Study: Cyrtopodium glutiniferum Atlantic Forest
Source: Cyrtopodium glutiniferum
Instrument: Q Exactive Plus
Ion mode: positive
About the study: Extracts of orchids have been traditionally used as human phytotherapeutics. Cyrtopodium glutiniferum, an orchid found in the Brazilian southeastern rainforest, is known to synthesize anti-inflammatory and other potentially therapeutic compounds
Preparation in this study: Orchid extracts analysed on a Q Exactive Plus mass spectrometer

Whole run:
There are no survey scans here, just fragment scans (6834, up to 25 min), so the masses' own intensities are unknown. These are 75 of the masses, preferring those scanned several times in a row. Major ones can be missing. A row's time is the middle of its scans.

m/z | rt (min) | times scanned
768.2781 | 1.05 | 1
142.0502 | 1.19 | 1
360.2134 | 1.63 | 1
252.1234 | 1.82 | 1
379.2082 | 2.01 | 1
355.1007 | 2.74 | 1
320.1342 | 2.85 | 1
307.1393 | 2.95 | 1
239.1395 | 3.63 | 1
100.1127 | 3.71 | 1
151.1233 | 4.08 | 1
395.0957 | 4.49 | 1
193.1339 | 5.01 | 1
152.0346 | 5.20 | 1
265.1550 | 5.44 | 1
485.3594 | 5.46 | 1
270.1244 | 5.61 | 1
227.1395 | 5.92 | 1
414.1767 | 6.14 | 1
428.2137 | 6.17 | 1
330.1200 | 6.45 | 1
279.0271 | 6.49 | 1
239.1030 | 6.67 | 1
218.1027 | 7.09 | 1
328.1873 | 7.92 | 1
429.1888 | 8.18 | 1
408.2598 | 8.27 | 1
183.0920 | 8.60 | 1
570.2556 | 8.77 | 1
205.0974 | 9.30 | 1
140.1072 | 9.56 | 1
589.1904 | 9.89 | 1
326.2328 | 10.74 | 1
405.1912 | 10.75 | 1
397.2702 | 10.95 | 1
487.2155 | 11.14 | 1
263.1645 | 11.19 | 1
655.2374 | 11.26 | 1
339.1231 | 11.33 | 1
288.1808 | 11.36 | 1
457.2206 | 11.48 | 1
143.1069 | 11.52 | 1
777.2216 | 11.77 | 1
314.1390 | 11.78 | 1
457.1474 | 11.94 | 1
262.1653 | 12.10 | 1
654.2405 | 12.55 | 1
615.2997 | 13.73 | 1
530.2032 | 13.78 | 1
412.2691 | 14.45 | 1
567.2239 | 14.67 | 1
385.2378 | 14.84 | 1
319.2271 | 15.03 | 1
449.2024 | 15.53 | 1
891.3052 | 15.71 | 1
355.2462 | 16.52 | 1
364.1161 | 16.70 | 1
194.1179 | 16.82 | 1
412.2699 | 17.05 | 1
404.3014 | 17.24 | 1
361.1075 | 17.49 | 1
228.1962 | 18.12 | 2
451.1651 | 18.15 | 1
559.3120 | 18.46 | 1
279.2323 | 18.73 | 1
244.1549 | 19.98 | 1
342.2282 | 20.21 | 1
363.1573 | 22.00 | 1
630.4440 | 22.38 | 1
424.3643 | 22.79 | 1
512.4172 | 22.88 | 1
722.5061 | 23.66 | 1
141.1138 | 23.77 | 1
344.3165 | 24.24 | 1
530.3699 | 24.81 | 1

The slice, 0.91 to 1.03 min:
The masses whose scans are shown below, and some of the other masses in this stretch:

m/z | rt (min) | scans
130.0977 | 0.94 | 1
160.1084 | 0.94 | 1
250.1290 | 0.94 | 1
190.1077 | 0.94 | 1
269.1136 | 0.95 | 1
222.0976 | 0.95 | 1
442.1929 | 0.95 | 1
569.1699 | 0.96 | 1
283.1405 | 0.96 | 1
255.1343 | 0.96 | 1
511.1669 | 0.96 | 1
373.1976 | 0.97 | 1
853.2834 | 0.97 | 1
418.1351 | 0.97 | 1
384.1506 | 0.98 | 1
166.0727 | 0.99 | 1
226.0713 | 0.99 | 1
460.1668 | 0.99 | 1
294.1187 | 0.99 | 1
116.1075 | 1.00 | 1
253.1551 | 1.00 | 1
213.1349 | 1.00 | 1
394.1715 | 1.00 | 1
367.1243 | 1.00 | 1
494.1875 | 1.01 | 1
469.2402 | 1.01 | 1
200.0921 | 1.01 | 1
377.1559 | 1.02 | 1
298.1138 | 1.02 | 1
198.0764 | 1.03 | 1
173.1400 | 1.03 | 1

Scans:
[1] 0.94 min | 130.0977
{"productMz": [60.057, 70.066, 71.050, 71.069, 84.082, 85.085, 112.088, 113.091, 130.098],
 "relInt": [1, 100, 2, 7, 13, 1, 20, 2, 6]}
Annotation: Ion formula C5H12N3O+; adduct and structure open. Confidence 1.00.
Peak assignments:
- 70.066 C4H8N+
- 112.088 C5H10N3+
- 130.098 C5H12N3O+ (precursor)

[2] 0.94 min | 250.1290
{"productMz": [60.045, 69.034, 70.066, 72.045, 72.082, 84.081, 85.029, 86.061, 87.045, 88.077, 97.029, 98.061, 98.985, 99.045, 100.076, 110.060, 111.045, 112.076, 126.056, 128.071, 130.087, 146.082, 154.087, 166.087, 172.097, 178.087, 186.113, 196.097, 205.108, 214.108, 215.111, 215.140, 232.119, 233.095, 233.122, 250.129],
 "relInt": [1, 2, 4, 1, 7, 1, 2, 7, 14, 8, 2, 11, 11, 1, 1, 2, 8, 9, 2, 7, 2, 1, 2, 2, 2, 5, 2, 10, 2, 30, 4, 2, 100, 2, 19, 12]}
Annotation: C10H20NO6+; most likely C10H19NO6 as [M+H]+. No structure assigned. Confidence 0.91.
Peak assignments:
- 72.082 C4H10N+
- 86.061 C4H8NO+
- 87.045 C4H7O2+
- 88.077 C4H10NO+
- 98.061 C5H8NO+
- 111.045 C6H7O2+
- 112.076 C6H10NO+
- 128.071 C6H10NO2+
- 178.087 C10H12NO2+
- 196.097 C10H14NO3+
- 214.108 C10H16NO4+
- 232.119 C10H18NO5+
- 250.129 C10H20NO6+ (precursor)

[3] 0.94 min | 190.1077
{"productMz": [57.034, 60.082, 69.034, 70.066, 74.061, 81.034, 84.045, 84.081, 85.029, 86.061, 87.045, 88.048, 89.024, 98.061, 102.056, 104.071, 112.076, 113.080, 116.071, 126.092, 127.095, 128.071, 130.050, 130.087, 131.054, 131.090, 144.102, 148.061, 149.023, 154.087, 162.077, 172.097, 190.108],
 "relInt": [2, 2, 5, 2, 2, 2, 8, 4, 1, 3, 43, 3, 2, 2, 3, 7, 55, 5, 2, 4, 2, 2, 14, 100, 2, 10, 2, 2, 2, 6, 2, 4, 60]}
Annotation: Ion formula C8H16NO4+; adduct and structure open. Confidence 1.00.
Peak assignments:
- 69.034 C4H5O+
- 84.045 C4H6NO+
- 84.081 C5H10N+
- 87.045 C4H7O2+
- 104.071 C4H10NO2+
- 112.076 C6H10NO+
- 126.092 C7H12NO+
- 130.050 C5H8NO3+
- 130.087 C6H12NO2+
- 154.087 C8H12NO2+
- 190.108 C8H16NO4+ (precursor)

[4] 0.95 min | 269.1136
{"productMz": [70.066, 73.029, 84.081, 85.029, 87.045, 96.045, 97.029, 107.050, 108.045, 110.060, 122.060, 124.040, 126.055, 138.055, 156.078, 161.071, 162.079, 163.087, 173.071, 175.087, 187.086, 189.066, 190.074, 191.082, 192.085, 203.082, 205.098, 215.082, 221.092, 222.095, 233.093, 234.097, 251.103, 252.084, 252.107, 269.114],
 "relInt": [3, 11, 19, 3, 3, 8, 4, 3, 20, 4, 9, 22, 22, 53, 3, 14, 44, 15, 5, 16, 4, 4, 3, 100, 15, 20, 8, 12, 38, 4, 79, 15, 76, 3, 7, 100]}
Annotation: Ion formula C12H17N2O5+; adduct and structure open. Confidence 0.99.
Peak assignments:
- 73.029 C3H5O2+
- 84.081 C5H10N+
- 96.045 C5H6NO+
- 97.029 C5H5O2+
- 108.045 C6H6NO+
- 110.060 C6H8NO+
- 122.060 C7H8NO+
- 124.040 C6H6NO2+
- 126.055 C6H8NO2+
- 138.055 C7H8NO2+
- 161.071 C9H9N2O+
- 162.079 C9H10N2O+•
- 163.087 C9H11N2O+
- 175.087 C10H11N2O+
- 191.082 C10H11N2O2+
- 203.082 C11H11N2O2+
- 205.098 C11H13N2O2+
- 215.082 C12H11N2O2+
- 233.093 C12H13N2O3+
- 251.103 C12H15N2O4+
- 269.114 C12H17N2O5+ (precursor)

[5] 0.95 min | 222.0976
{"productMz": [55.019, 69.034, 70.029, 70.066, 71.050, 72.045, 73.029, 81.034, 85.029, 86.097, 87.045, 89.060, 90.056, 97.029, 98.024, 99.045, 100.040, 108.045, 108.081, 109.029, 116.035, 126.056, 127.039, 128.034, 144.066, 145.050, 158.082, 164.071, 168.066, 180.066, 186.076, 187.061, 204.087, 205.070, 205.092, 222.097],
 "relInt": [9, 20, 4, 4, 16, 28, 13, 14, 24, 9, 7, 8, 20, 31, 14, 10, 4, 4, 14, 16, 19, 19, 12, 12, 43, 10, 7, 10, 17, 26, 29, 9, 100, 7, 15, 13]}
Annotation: C8H16NO6+; most likely C8H15NO6 as [M+H]+. No structure assigned. Confidence 0.98.
Peak assignments:
- 55.019 C3H3O+
- 69.034 C4H5O+
- 70.029 C3H4NO+
- 70.066 C4H8N+
- 71.050 C4H7O+
- 72.045 C3H6NO+
- 73.029 C3H5O2+
- 81.034 C5H5O+
- 85.029 C4H5O2+
- 86.097 C5H12N+
- 87.045 C4H7O2+
- 89.060 C4H9O2+
- 90.056 C3H8NO2+
- 97.029 C5H5O2+
- 98.024 C4H4NO2+
- 99.045 C5H7O2+
- 100.040 C4H6NO2+
- 108.045 C6H6NO+
- 108.081 C7H10N+
- 109.029 C6H5O2+
- 116.035 C4H6NO3+
- 126.056 C6H8NO2+
- 127.039 C6H7O3+
- 128.034 C5H6NO3+
- 144.066 C6H10NO3+
- 145.050 C6H9O4+
- 158.082 C7H12NO3+
- 168.066 C8H10NO3+
- 186.076 C8H12NO4+
- 187.061 C8H11O5+
- 204.087 C8H14NO5+
- 222.097 C8H16NO6+ (precursor)

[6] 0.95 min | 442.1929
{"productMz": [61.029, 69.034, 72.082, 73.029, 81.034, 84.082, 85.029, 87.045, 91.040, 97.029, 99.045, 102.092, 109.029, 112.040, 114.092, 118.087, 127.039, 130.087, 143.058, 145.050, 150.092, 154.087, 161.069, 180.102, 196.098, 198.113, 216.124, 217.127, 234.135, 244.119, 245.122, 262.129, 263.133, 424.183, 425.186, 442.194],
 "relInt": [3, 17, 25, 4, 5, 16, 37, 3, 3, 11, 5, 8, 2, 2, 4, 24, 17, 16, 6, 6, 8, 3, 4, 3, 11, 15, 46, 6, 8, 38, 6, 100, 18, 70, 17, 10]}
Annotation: Ion formula C17H32NO12+; adduct and structure open. Confidence 1.00.
Peak assignments:
- 69.034 C4H5O+
- 72.082 C4H10N+
- 81.034 C5H5O+
- 84.082 C5H10N+
- 85.029 C4H5O2+
- 97.029 C5H5O2+
- 99.045 C5H7O2+
- 102.092 C5H12NO+
- 118.087 C5H12NO2+
- 127.039 C6H7O3+
- 130.087 C6H12NO2+
- 145.050 C6H9O4+
- 150.092 C9H12NO+
- 196.098 C10H14NO3+
- 198.113 C10H16NO3+
- 216.124 C10H18NO4+
- 234.135 C10H20NO5+
- 244.119 C11H18NO5+
- 262.129 C11H20NO6+
- 424.183 C17H30NO11+
- 442.194 C17H32NO12+ (precursor)

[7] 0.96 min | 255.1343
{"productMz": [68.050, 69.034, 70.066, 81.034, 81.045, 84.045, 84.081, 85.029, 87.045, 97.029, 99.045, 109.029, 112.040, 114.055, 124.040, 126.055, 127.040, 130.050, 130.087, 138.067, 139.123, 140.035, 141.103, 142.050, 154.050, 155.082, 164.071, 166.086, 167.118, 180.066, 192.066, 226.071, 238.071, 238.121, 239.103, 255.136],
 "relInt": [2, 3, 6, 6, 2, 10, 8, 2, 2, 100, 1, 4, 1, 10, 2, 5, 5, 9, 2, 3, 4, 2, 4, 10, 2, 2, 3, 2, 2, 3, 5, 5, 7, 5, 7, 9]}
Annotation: Ion formula C12H19N2O4+; adduct and structure open. Confidence 0.97.
Peak assignments:
- 70.066 C4H8N+
- 81.034 C5H5O+
- 84.045 C4H6NO+
- 84.081 C5H10N+
- 97.029 C5H5O2+
- 109.029 C6H5O2+
- 114.055 C5H8NO2+
- 126.055 C6H8NO2+
- 127.040 C6H7O3+
- 130.050 C5H8NO3+
- 139.123 C8H15N2+
- 142.050 C6H8NO3+
- 192.066 C10H10NO3+
- 239.103 C11H15N2O4+
- 255.136 C12H19N2O4+ (precursor)

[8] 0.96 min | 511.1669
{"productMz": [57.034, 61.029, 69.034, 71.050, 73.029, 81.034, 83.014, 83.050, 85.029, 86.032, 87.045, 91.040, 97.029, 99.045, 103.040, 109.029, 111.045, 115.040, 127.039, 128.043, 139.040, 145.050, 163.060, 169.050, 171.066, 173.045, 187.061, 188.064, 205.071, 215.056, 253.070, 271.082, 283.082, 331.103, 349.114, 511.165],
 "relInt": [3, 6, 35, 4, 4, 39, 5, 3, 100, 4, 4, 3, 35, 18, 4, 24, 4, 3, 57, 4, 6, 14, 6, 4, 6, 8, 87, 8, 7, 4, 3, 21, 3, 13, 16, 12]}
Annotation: Ion formula C20H31O15+; adduct and structure open. Confidence 0.93.
Peak assignments:
- 61.029 C2H5O2+
- 69.034 C4H5O+
- 71.050 C4H7O+
- 81.034 C5H5O+
- 83.014 C4H3O2+
- 85.029 C4H5O2+
- 97.029 C5H5O2+
- 99.045 C5H7O2+
- 109.029 C6H5O2+
- 111.045 C6H7O2+
- 127.039 C6H7O3+
- 139.040 C7H7O3+
- 145.050 C6H9O4+
- 163.060 C6H11O5+
- 169.050 C8H9O4+
- 171.066 C8H11O4+
- 173.045 C7H9O5+
- 187.061 C8H11O5+
- 205.071 C8H13O6+
- 215.056 C9H11O6+
- 271.082 C12H15O7+
- 331.103 C14H19O9+
- 349.114 C14H21O10+
- 511.165 C20H31O15+ (precursor)

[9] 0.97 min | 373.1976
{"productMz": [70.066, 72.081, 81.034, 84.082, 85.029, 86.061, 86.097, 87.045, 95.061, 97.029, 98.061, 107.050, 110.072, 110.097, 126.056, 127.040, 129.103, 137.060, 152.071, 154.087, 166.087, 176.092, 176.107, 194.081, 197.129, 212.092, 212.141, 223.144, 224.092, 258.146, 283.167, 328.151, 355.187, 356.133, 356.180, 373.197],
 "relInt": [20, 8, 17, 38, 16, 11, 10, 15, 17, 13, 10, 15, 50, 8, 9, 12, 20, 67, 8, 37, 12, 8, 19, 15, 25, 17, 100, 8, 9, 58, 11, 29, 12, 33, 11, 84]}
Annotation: Neutral losses: H2O to 355.187. Low-mass fragments fit 154.087 C8H12NO2+, 129.103 C6H13N2O+, 127.040 C6H7O3+, 126.056 C6H8NO2+, 110.097 C7H12N+, 110.072 C5H8N3+, 107.050 C7H7O+, 98.061 C5H8NO+, 97.029 C5H5O2+, 95.061 C5H7N2+, 87.045 C4H7O2+, 86.097 C5H12N+, 86.061 C4H8NO+, 85.029 C4H5O2+, 84.082 C5H10N+, 81.034 C5H5O+, 72.081 C4H10N+, 70.066 C4H8N+.

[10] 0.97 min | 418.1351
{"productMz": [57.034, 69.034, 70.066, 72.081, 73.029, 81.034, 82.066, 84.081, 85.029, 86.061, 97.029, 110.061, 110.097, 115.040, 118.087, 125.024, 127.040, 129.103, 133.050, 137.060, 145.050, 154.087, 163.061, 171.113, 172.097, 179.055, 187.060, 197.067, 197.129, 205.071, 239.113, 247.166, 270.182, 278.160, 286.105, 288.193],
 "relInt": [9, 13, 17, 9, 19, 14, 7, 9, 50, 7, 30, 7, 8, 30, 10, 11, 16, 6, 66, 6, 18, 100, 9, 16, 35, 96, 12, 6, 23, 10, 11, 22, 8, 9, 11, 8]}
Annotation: C17H24NO11+; most likely C17H23NO11 as [M+H]+. No structure assigned. Confidence 0.78.
Peak assignments:
- 57.034 C3H5O+
- 69.034 C4H5O+
- 70.066 C4H8N+
- 72.081 C4H10N+
- 73.029 C3H5O2+
- 81.034 C5H5O+
- 82.066 C5H8N+
- 84.081 C5H10N+
- 85.029 C4H5O2+
- 86.061 C4H8NO+
- 97.029 C5H5O2+
- 110.061 C6H8NO+
- 110.097 C7H12N+
- 115.040 C5H7O3+
- 118.087 C5H12NO2+
- 125.024 C6H5O3+
- 127.040 C6H7O3+
- 133.050 C5H9O4+
- 137.060 C8H9O2+
- 145.050 C6H9O4+
- 154.087 C8H12NO2+
- 163.061 C6H11O5+
- 172.097 C8H14NO3+
- 179.055 C6H11O6+
- 187.060 C8H11O5+
- 197.067 C6H13O7+
- 239.113 C9H19O7+

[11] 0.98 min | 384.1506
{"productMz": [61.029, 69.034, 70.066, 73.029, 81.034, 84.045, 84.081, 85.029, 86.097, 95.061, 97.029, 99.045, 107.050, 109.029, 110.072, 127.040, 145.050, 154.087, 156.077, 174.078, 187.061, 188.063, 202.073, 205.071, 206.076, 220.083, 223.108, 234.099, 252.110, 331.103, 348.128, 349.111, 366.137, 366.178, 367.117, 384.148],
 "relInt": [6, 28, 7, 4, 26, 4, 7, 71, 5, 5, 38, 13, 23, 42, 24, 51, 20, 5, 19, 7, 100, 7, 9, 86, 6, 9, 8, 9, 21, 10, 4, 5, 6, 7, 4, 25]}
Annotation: Ion formula C14H26NO11+; adduct and structure open. Confidence 1.00.
Peak assignments:
- 61.029 C2H5O2+
- 69.034 C4H5O+
- 73.029 C3H5O2+
- 81.034 C5H5O+
- 85.029 C4H5O2+
- 97.029 C5H5O2+
- 99.045 C5H7O2+
- 107.050 C7H7O+
- 109.029 C6H5O2+
- 127.040 C6H7O3+
- 145.050 C6H9O4+
- 154.087 C8H12NO2+
- 174.078 C7H12NO4+
- 187.061 C8H11O5+
- 202.073 C8H12NO5+
- 205.071 C8H13O6+
- 220.083 C8H14NO6+
- 234.099 C9H16NO6+
- 252.110 C9H18NO7+
- 384.148 C14H26NO11+ (precursor)

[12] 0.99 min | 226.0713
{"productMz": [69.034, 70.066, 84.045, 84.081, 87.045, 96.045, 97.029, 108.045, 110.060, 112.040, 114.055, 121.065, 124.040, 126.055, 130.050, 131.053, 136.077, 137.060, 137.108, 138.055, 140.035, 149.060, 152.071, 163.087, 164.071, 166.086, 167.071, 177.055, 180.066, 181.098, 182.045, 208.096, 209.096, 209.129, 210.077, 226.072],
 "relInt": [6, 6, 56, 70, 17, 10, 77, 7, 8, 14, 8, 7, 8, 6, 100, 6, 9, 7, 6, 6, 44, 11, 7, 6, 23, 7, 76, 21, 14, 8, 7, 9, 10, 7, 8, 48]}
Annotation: C10H12NO5+; most likely C10H11NO5 as [M+H]+. No structure assigned. Confidence 0.80. Likely class: Carboxylic acids and derivatives.
Peak assignments:
- 69.034 C4H5O+
- 70.066 C4H8N+
- 84.045 C4H6NO+
- 87.045 C4H7O2+
- 96.045 C5H6NO+
- 97.029 C5H5O2+
- 108.045 C6H6NO+
- 110.060 C6H8NO+
- 112.040 C5H6NO2+
- 114.055 C5H8NO2+
- 121.065 C8H9O+
- 124.040 C6H6NO2+
- 126.055 C6H8NO2+
- 130.050 C5H8NO3+
- 136.077 C8H10NO+
- 137.060 C8H9O2+
- 138.055 C7H8NO2+
- 140.035 C6H6NO3+
- 149.060 C9H9O2+
- 152.071 C8H10NO2+
- 164.071 C9H10NO2+
- 167.071 C9H11O3+
- 180.066 C9H10NO3+
- 182.045 C8H8NO4+
- 226.072 C10H12NO5+ (precursor)

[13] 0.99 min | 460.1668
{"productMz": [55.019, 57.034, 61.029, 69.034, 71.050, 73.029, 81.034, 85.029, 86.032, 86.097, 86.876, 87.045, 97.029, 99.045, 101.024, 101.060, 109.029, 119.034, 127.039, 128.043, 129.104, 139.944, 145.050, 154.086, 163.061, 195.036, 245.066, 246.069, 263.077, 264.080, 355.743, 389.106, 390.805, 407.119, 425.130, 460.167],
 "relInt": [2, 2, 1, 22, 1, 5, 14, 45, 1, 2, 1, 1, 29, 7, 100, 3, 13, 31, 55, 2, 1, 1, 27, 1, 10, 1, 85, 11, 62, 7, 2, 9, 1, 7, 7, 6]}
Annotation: C16H30NO14+; most likely C16H26O14 as [M+NH4]+. No structure assigned. Confidence 0.98.
Peak assignments:
- 69.034 C4H5O+
- 73.029 C3H5O2+
- 81.034 C5H5O+
- 85.029 C4H5O2+
- 97.029 C5H5O2+
- 99.045 C5H7O2+
- 101.024 C4H5O3+
- 109.029 C6H5O2+
- 119.034 C4H7O4+
- 127.039 C6H7O3+
- 145.050 C6H9O4+
- 163.061 C6H11O5+
- 245.066 C10H13O7+
- 263.077 C10H15O8+
- 425.130 C16H25O13+
- 460.167 C16H30NO14+ (precursor)
Chance of each structure for C16H26O14 [M+NH4]+:
- O=C(O)CCC(=O)OCC1OC(OC2C(CO)OC(O)C(O)C2O)C(O)C(O)C1O, p=10%
- O=C(O)CCC(=O)OCC1OC(OC2(CO)OC(CO)C(O)C2O)C(O)C(O)C1O, p=5%
- not listed, p=85%

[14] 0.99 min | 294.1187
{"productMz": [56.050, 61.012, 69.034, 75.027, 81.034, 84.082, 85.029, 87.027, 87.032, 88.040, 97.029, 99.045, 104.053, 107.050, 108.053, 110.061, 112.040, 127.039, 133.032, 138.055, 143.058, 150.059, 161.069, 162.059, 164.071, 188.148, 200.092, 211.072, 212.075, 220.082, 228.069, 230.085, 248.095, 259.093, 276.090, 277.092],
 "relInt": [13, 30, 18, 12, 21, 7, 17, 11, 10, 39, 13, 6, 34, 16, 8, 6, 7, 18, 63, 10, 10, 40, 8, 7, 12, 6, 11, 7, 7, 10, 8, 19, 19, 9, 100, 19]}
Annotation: Low-mass fragments fit 127.039 C6H7O3+, 112.040 C5H6NO2+, 110.061 C6H8NO+, 99.045 C5H7O2+, 97.029 C5H5O2+, 88.040 C3H6NO2+, 85.029 C4H5O2+, 84.082 C5H10N+, 81.034 C5H5O+, 69.034 C4H5O+.

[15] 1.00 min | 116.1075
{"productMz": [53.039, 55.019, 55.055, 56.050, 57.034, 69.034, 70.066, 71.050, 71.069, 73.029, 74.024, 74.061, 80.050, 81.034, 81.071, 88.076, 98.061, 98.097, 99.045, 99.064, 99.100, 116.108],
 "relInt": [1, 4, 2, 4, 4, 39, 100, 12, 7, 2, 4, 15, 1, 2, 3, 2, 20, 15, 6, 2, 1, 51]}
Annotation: Ion formula C6H14NO+; adduct and structure open. Confidence 0.99.
Peak assignments:
- 56.050 C3H6N+
- 70.066 C4H8N+
- 71.050 C4H7O+
- 74.061 C3H8NO+
- 98.097 C6H12N+
- 116.108 C6H14NO+ (precursor)

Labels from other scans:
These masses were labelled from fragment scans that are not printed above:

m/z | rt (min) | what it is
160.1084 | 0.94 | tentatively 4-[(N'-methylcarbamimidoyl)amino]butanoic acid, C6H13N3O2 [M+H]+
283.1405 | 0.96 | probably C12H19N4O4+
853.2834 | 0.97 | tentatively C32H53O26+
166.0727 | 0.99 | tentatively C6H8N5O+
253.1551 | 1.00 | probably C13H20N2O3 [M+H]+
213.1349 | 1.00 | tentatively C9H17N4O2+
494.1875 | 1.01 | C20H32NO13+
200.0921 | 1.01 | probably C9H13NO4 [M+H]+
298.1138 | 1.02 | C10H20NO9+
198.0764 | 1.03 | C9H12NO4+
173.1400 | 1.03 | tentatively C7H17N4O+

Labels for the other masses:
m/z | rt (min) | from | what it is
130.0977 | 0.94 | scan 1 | C5H12N3O+
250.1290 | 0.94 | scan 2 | probably C10H19NO6 [M+H]+
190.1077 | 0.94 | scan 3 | C8H16NO4+
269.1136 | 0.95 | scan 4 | C12H17N2O5+
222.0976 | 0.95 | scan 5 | probably C8H15NO6 [M+H]+
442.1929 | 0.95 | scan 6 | C17H32NO12+
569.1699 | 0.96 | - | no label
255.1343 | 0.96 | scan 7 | C12H19N2O4+
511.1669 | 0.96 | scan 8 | C20H31O15+
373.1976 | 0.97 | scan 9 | no label
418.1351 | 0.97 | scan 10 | probably C17H23NO11 [M+H]+
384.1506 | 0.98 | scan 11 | C14H26NO11+
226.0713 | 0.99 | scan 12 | probably C10H11NO5 [M+H]+
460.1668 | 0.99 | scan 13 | probably C16H26O14 [M+NH4]+
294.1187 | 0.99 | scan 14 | no label
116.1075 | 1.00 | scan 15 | C6H14NO+
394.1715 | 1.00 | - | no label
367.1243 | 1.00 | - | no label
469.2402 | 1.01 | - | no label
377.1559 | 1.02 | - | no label